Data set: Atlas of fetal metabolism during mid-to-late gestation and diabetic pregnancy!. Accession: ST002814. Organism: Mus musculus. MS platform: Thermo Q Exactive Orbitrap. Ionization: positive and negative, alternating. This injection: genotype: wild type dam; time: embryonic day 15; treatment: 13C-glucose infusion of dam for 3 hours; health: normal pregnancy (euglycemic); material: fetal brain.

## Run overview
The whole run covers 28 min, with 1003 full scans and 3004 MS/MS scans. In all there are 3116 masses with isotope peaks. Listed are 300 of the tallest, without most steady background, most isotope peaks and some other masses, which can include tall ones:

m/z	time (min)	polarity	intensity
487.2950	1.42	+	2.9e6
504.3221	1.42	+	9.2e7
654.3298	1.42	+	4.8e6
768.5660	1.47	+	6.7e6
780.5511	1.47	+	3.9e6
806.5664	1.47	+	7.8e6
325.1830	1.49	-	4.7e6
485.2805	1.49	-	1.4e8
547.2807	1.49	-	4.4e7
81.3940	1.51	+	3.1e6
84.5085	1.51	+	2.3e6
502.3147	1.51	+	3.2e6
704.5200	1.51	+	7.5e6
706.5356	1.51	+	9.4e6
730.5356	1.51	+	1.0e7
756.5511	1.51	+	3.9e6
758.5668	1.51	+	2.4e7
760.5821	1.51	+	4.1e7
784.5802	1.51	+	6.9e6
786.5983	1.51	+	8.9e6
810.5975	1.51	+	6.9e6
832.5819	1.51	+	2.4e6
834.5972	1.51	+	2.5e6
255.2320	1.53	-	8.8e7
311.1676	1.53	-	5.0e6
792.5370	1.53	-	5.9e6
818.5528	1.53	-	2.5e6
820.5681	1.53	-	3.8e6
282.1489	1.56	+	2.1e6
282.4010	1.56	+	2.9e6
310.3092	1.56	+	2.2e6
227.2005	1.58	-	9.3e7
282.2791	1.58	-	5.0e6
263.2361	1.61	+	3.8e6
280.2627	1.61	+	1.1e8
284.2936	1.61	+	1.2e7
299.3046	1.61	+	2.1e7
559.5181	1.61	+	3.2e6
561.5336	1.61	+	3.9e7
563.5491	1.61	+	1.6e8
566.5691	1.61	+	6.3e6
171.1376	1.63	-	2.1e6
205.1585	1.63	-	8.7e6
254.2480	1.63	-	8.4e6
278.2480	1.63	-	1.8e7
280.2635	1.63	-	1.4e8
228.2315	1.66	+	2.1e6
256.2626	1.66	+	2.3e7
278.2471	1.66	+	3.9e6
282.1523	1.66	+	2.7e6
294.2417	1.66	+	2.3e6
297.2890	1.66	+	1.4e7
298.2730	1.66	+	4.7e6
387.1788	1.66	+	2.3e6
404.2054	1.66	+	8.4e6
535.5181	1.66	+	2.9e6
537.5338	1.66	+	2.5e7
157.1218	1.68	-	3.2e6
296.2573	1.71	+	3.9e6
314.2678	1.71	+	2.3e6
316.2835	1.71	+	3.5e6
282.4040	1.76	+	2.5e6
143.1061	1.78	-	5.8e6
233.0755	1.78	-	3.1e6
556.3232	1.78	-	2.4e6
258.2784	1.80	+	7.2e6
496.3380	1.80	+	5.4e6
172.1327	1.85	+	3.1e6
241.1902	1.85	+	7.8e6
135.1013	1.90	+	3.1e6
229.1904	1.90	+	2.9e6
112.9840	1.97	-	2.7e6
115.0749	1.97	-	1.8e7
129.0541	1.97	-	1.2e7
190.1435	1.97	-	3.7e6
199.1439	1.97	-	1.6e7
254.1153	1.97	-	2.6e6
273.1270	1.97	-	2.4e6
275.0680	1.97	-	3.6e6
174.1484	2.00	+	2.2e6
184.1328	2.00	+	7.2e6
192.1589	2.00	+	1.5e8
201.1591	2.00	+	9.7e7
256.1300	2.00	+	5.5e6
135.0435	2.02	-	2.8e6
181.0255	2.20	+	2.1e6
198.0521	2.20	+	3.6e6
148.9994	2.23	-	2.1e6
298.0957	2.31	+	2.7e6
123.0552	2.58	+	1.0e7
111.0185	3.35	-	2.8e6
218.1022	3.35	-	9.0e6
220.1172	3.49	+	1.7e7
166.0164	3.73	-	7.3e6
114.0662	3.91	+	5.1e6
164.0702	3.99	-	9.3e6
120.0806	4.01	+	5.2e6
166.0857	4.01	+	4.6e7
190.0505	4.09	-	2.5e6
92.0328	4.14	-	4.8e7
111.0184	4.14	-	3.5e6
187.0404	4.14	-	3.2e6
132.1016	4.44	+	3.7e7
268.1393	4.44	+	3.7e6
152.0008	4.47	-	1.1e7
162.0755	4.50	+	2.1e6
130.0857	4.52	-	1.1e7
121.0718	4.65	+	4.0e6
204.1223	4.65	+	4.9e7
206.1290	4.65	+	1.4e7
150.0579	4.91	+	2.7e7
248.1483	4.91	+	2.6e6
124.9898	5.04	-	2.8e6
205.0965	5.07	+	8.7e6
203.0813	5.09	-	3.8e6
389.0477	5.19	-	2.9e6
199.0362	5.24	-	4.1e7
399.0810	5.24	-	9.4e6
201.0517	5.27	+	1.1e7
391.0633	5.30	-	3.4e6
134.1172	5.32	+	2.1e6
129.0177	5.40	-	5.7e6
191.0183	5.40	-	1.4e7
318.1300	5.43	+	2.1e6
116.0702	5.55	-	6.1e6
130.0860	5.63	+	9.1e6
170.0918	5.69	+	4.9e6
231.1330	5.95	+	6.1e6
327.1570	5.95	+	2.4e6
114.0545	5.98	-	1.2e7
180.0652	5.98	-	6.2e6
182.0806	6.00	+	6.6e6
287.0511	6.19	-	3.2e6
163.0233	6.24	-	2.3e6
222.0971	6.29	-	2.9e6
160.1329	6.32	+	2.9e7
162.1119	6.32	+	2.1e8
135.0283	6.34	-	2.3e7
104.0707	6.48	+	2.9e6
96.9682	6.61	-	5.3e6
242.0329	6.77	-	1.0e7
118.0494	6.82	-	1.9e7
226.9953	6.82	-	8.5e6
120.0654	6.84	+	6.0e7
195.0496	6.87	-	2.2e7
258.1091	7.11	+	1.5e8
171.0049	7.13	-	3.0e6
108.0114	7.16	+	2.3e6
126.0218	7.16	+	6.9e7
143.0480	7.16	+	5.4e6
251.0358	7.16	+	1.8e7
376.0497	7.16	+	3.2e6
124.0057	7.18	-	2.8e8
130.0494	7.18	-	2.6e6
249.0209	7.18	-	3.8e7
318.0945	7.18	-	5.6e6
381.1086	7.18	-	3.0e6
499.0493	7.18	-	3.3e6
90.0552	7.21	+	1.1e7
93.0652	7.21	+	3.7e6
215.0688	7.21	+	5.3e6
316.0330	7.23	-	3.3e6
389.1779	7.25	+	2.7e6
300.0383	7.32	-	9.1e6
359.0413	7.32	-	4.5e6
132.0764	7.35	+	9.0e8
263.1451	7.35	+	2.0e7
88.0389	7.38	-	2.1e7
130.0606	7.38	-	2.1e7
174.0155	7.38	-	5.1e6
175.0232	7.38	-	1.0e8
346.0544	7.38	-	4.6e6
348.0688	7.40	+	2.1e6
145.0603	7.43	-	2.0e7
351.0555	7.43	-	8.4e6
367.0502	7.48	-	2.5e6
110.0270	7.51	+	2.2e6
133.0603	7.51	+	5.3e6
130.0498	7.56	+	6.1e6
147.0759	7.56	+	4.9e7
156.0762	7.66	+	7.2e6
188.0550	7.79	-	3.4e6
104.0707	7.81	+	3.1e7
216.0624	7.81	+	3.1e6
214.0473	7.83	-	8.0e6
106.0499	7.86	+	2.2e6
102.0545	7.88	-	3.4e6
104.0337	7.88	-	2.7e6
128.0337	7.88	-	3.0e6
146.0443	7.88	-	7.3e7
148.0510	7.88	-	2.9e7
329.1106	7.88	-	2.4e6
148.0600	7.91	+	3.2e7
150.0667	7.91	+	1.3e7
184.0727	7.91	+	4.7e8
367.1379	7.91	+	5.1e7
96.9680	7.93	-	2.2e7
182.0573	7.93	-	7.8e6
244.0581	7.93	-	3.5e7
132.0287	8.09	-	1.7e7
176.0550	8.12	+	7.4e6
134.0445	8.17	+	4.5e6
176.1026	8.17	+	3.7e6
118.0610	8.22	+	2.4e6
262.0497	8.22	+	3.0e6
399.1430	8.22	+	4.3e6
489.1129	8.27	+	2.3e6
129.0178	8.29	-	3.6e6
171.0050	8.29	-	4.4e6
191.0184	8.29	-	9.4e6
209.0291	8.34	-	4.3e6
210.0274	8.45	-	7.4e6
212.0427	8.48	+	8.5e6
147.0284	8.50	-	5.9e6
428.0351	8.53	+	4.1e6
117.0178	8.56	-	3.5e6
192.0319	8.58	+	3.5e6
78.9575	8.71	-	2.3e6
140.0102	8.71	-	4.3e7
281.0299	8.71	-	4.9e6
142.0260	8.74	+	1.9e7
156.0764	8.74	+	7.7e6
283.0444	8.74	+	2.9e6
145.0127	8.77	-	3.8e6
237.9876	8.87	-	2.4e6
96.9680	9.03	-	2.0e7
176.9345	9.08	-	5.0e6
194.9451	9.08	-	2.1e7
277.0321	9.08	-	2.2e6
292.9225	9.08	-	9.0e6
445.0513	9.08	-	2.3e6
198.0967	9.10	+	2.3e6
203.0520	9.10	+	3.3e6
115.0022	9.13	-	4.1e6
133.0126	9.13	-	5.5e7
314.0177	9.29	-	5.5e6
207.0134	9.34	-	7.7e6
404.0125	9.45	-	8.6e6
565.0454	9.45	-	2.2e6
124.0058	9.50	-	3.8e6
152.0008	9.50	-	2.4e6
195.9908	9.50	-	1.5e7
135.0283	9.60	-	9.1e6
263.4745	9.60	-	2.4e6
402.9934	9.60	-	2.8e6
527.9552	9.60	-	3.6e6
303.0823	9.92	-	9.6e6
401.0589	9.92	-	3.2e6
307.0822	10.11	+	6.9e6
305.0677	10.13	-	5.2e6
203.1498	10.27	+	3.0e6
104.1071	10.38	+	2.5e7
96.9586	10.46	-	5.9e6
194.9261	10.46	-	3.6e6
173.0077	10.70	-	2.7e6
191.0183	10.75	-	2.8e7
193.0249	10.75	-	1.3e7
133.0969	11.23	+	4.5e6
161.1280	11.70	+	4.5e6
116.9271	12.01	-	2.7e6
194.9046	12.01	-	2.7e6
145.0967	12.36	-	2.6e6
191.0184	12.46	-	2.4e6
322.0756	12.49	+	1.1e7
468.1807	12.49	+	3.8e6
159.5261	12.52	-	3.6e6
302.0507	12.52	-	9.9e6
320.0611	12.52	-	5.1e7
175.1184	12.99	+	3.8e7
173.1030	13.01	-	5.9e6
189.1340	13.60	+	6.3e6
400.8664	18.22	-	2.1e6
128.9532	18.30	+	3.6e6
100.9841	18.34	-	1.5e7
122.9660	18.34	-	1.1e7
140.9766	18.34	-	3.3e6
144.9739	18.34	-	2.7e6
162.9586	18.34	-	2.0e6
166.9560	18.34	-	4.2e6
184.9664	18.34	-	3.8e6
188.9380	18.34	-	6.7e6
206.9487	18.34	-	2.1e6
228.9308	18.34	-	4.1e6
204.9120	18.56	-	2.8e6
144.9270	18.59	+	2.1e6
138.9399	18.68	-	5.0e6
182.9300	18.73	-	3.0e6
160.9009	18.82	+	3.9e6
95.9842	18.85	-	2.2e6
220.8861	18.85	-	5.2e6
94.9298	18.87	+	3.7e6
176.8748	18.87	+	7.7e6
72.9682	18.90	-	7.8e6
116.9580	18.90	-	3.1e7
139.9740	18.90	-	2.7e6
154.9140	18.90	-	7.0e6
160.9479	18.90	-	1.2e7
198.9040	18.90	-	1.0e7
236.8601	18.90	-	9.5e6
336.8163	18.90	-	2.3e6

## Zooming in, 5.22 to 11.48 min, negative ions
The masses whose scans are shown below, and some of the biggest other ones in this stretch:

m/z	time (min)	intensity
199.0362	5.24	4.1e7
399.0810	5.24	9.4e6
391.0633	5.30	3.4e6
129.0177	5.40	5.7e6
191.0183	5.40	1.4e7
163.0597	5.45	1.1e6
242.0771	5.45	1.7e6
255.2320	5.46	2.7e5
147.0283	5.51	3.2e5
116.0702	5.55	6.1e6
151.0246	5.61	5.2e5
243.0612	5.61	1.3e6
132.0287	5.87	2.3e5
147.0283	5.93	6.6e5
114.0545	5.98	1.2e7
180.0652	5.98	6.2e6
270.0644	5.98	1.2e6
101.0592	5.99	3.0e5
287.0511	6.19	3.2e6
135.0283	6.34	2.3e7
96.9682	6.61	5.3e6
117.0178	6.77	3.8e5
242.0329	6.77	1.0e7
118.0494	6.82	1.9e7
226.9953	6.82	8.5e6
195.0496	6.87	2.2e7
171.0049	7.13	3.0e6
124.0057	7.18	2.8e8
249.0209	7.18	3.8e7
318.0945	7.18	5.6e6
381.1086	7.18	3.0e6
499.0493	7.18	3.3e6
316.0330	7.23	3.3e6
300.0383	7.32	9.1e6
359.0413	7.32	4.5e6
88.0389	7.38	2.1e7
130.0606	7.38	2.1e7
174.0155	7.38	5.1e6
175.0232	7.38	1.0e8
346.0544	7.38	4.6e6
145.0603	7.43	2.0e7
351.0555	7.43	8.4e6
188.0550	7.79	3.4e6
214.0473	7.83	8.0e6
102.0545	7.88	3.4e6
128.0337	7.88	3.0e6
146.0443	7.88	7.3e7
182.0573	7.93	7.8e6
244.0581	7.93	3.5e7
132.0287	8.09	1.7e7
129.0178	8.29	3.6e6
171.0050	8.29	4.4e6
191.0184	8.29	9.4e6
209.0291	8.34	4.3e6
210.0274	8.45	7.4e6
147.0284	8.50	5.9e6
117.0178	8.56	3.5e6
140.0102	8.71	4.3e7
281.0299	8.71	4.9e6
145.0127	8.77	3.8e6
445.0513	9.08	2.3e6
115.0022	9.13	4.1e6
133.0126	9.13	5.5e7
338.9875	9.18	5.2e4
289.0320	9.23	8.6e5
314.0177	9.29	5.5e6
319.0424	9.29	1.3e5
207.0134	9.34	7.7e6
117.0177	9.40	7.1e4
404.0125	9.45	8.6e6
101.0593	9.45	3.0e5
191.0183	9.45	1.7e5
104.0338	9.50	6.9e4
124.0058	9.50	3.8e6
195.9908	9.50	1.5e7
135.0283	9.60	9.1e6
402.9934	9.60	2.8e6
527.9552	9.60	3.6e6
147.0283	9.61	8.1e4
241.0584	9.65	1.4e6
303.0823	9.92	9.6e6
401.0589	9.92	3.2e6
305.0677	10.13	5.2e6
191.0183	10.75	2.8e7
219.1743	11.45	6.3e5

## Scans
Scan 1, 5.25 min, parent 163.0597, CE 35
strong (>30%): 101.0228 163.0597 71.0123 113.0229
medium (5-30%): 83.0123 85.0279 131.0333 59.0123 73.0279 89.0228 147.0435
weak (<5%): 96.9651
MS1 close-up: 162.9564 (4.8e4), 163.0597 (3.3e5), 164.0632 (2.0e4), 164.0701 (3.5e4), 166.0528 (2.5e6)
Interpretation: Neutral losses: CH4O to 131.0333. Composition C6H11O5-; not identified further. Some main peaks are unassigned, so the spectrum may be mixed.

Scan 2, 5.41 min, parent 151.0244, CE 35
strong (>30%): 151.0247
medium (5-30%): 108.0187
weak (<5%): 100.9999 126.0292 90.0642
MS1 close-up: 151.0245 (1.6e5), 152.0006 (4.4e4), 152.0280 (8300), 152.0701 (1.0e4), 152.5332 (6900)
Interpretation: Tentative composition C4H7O6-.

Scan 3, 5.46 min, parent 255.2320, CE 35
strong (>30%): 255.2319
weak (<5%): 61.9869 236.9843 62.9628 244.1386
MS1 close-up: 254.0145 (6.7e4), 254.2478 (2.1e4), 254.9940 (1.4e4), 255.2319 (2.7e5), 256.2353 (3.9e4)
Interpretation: Composition C16H31O2-; not identified further.

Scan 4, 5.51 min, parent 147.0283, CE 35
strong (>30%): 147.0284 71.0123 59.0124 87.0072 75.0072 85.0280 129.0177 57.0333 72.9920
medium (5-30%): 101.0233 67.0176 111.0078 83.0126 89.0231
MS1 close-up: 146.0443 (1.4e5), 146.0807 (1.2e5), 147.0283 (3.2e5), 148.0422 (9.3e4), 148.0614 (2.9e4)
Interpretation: Neutral losses: H2O to 129.0177, 2 H2O to 111.0078, CH2O2 to 101.0233, C2H4O2 to 87.0072. Composition C5H7O5-; not identified further.

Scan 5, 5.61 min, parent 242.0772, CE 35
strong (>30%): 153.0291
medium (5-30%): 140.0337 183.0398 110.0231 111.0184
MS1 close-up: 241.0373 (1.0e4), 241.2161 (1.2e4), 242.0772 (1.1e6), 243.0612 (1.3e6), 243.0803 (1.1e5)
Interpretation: Composition C9H12N3O5-; not identified further.

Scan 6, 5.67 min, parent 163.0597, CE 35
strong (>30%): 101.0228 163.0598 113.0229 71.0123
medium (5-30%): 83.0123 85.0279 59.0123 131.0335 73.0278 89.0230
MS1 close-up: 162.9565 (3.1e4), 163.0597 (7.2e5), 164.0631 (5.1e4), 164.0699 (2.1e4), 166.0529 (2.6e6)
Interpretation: Composition C6H11O5-; not identified further. Some main peaks are unassigned, so the spectrum may be mixed.

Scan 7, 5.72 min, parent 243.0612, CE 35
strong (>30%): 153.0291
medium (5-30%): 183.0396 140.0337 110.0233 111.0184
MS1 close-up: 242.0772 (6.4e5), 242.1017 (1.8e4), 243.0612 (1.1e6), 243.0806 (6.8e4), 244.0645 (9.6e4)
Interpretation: Composition C9H11N2O6-; not identified further.

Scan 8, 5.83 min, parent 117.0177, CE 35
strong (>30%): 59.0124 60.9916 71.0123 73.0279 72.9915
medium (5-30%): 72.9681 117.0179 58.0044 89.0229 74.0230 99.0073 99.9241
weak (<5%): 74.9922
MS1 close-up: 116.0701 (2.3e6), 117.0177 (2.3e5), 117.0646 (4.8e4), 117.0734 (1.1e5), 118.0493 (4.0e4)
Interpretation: Neutral losses: CO2 to 73.0279, CH2O2 to 71.0123. No confident formula. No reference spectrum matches. The spectrum may be mixed.

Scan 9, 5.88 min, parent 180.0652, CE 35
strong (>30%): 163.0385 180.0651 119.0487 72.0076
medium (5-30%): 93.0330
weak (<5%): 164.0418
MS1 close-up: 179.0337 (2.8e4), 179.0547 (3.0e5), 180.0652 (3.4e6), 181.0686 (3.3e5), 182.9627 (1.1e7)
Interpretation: Neutral losses: NH3 to 163.0385. Composition C9H10NO3-; not identified further. This scan alone may not settle the call.

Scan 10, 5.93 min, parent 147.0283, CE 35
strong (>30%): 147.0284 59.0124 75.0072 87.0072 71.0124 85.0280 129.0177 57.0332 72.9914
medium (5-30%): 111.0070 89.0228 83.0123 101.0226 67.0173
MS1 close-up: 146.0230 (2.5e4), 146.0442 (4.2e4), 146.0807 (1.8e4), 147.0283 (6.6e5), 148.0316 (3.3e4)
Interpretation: Neutral losses: H2O to 129.0177, 2 H2O to 111.0070, C2H4O2 to 87.0072, CH2O2 + H2O to 83.0123. Composition C5H7O5-; not identified further. Some main peaks are unassigned, so the spectrum may be mixed.

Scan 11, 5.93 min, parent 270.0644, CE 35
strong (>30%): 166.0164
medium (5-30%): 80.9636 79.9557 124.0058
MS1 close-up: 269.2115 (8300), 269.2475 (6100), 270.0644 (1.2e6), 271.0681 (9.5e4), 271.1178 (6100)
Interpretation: Likely formula C8H17NO7S ([M-H]-, ion C8H16NO7S-).

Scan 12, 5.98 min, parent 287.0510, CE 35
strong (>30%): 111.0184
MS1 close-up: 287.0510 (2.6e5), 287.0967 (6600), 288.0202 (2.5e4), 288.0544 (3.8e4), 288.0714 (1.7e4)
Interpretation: Tentative composition C10H11N2O8-.

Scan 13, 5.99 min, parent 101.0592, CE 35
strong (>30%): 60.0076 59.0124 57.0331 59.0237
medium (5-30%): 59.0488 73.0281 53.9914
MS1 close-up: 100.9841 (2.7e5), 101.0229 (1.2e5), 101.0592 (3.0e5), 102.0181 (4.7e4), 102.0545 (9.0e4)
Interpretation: Neutral losses: C3H6 to 59.0124. No confident formula. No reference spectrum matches. The spectrum may be mixed.

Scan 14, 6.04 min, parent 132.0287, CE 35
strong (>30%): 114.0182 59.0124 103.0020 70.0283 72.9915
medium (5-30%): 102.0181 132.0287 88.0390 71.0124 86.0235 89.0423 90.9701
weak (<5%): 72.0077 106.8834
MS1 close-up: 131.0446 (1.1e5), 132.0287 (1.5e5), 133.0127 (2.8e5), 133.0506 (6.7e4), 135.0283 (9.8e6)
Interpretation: Neutral losses: H2O to 114.0182, CH2O to 102.0181, CO2 to 88.0390, CH2O2 to 86.0235. No confident formula. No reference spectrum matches.

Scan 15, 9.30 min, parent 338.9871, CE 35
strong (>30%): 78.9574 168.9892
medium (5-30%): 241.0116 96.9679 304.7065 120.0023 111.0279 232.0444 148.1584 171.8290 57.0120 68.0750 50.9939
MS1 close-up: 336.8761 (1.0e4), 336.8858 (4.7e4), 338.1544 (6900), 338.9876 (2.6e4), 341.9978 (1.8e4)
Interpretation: Neutral losses: H3PO4 to 241.0116. Composition C6H13O12P2-; not identified further. Some main peaks are unassigned, so the spectrum may be mixed.

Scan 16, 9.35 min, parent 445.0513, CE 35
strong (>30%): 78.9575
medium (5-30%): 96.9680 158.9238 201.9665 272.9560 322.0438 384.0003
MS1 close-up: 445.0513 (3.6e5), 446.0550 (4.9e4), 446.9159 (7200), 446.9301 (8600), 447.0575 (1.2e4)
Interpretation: Assigned ions: 384.0003 C9H12N3O10P2-, 322.0438 C9H13N3O8P-, 272.9560 C5H7O9P2-. [M-H]- of C11H20N4O11P2, probably Cdp-ethanolamine, NCCOP(=O)(O)OP(=O)(O)OCC1OC(n2ccc(N)nc2=O)C(O)C1O. Some main peaks are unassigned, so the spectrum may be mixed.

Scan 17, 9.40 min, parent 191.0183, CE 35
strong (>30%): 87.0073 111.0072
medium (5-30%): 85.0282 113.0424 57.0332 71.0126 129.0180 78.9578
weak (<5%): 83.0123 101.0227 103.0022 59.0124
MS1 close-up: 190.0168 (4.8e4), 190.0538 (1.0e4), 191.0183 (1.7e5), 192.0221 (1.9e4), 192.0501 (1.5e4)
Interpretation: Likely formula C6H8O7 ([M-H]-, ion C6H7O7-).

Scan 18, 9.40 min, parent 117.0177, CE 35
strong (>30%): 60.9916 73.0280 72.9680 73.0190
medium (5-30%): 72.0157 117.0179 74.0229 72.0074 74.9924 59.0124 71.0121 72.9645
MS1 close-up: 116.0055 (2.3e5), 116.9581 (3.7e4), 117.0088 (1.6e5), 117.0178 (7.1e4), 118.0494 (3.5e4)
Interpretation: Neutral losses: CO2 to 73.0280. No confident formula. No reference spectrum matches. The spectrum may be mixed.

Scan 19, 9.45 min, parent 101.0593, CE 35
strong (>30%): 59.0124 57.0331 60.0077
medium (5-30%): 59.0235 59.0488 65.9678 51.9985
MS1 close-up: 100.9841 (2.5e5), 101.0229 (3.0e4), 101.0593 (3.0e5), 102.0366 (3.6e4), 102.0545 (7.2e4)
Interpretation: Neutral losses: C3H6 to 59.0124. No confident formula. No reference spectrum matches. The spectrum may be mixed.

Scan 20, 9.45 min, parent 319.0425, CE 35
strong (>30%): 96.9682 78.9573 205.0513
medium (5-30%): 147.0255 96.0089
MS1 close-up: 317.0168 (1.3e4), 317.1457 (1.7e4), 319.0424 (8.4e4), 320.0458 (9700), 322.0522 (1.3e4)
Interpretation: Likely formula C8H17O11P ([M-H]-, ion C8H16O11P-). Some main peaks are unassigned, so the spectrum may be mixed.

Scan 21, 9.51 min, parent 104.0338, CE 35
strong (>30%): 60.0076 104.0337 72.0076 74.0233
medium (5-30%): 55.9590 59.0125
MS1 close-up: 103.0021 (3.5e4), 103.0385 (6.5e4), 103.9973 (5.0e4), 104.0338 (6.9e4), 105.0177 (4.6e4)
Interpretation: Neutral losses: CH2O to 74.0233, CH4O to 72.0076. No confident formula. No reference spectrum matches.

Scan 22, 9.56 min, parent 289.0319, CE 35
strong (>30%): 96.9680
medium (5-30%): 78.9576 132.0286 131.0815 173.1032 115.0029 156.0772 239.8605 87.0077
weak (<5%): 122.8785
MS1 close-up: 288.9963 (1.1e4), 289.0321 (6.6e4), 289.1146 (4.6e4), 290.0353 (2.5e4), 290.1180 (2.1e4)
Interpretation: By mass alone: 156.0772 C6H10N3O2-, 115.0029 C4H3O4-. No confident formula. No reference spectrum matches.

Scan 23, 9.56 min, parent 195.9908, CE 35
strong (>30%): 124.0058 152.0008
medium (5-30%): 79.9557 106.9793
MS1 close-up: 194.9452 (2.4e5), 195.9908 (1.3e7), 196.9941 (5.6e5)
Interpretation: Neutral losses: CO2 to 152.0008. Likely formula C4H7NO6S ([M-H]-, ion C4H6NO6S-). Some main peaks are unassigned, so the spectrum may be mixed.

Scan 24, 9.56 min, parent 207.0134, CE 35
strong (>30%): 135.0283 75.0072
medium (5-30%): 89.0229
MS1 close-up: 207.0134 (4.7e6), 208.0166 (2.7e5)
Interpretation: Tentative composition C6H7O8-. This scan alone may not settle the call. Some main peaks are unassigned, so the spectrum may be mixed.

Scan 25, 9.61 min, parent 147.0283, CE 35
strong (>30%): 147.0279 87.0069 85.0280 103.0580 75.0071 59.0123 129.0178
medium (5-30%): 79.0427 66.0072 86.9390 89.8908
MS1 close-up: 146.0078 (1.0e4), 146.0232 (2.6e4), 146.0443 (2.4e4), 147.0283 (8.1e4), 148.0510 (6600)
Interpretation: Neutral losses: H2O to 129.0178, C2H4O2 to 87.0069. No confident formula. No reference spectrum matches.

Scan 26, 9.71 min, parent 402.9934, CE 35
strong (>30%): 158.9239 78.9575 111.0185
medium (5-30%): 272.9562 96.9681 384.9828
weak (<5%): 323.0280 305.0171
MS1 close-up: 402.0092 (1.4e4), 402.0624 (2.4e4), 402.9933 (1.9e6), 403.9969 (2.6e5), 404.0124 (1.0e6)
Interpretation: Fragment formulas: 384.9828 C9H11N2O11P2-, 323.0280 C9H12N2O9P-, 305.0171 C9H10N2O8P-. Composition C9H13N2O12P2-; not identified further. Some main peaks are unassigned, so the spectrum may be mixed.

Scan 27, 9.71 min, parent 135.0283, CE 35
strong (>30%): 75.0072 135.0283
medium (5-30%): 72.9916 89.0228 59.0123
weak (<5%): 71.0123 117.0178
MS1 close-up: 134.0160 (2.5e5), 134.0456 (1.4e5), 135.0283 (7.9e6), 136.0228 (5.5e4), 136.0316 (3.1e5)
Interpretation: Neutral losses: CH2O2 to 89.0228, C2H4O2 to 75.0072. No confident formula. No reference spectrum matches.

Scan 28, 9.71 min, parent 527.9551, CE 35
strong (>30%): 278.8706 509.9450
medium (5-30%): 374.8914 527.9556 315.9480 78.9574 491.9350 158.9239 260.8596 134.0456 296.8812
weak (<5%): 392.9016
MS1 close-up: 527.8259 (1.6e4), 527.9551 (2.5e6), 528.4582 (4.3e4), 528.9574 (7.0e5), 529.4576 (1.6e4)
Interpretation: Reads as inorganic or metal-containing ion.

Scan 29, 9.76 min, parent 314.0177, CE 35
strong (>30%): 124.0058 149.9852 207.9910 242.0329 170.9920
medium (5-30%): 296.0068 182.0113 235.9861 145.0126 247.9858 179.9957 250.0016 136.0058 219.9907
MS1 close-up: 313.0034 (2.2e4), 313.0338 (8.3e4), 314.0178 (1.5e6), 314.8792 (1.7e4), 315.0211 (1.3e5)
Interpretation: Neutral losses: CH2O2 + H2O to 250.0016. Composition C8H12NO10S-; not identified further. This scan alone may not settle the call.

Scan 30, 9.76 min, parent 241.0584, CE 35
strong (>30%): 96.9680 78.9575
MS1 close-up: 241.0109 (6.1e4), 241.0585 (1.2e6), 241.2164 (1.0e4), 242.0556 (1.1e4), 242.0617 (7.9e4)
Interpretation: Likely formula C6H15N2O6P ([M-H]-, ion C6H14N2O6P-). Some main peaks are unassigned, so the spectrum may be mixed.

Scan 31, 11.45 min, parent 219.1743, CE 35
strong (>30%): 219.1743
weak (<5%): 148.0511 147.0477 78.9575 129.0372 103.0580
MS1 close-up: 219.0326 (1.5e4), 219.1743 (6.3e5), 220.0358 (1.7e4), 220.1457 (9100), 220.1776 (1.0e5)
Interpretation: Tentative composition C15H23O-. This scan alone may not settle the call.

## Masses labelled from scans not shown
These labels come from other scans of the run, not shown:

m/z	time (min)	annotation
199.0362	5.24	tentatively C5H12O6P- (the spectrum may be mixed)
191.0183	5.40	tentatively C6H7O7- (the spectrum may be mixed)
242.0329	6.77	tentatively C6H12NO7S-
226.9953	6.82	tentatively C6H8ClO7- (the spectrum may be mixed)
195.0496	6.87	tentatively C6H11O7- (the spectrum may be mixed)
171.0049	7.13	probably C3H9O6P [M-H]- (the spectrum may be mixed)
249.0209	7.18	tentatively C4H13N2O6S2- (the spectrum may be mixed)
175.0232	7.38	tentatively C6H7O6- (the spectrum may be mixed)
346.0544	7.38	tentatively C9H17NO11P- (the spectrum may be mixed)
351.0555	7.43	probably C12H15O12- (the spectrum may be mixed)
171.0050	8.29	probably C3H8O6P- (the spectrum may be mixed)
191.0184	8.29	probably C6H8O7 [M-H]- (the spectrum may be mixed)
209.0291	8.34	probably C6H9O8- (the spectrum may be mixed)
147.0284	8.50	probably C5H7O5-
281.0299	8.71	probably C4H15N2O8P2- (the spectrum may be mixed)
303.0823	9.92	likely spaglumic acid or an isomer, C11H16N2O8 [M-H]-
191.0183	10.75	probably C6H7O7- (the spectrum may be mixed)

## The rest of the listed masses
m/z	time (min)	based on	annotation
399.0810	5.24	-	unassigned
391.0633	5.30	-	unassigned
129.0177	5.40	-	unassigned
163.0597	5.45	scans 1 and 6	probably C6H11O5- (the spectrum may be mixed)
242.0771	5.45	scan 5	probably C9H12N3O5-
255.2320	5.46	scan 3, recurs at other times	probably C16H31O2- (perhaps background, or a peak's tail)
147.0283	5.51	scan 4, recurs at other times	probably C5H7O5- (perhaps background, or a peak's tail)
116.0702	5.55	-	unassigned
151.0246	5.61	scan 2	tentatively C4H7O6-
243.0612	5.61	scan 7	probably C9H11N2O6-
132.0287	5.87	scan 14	unassigned
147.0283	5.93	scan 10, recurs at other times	probably C5H7O5- (the spectrum may be mixed) (perhaps background, or a peak's tail)
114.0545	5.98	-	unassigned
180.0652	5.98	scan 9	probably C9H10NO3-
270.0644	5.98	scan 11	probably C8H17NO7S [M-H]-
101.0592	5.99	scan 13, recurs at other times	unassigned (perhaps background, or a peak's tail)
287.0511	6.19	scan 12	tentatively C10H11N2O8-
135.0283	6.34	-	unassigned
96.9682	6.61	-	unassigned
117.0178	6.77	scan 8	unassigned
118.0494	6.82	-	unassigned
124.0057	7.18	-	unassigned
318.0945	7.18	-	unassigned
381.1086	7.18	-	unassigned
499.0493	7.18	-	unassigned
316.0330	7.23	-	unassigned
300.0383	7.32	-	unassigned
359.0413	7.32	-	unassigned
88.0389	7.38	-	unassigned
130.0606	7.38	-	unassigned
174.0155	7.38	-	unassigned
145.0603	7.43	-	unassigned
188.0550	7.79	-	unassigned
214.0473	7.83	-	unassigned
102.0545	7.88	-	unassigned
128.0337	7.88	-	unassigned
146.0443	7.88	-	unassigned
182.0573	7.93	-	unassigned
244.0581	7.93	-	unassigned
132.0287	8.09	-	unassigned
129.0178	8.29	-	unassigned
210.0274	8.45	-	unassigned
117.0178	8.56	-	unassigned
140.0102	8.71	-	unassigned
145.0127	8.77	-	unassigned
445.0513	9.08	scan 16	likely Cdp-ethanolamine, C11H20N4O11P2 [M-H]- (the spectrum may be mixed)
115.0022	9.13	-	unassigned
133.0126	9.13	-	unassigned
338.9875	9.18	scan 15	probably C6H13O12P2- (the spectrum may be mixed)
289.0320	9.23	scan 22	unassigned
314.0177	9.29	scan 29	probably C8H12NO10S-
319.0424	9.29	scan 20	probably C8H17O11P [M-H]- (the spectrum may be mixed)
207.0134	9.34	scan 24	tentatively C6H7O8- (the spectrum may be mixed)
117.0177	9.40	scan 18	unassigned
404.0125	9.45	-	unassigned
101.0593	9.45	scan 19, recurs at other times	unassigned (perhaps background, or a peak's tail)
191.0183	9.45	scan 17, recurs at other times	probably C6H8O7 [M-H]- (perhaps background, or a peak's tail)
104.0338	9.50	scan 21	unassigned
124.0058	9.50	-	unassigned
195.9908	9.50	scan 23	probably C4H7NO6S [M-H]- (the spectrum may be mixed)
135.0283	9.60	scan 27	unassigned
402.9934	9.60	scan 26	probably C9H13N2O12P2- (the spectrum may be mixed)
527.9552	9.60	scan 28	probably an inorganic or metal-containing ion
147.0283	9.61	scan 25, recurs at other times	unassigned (perhaps background, or a peak's tail)
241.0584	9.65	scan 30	probably C6H15N2O6P [M-H]- (the spectrum may be mixed)
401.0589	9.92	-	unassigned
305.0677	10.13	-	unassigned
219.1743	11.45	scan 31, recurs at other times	tentatively C15H23O- (perhaps background, or a peak's tail)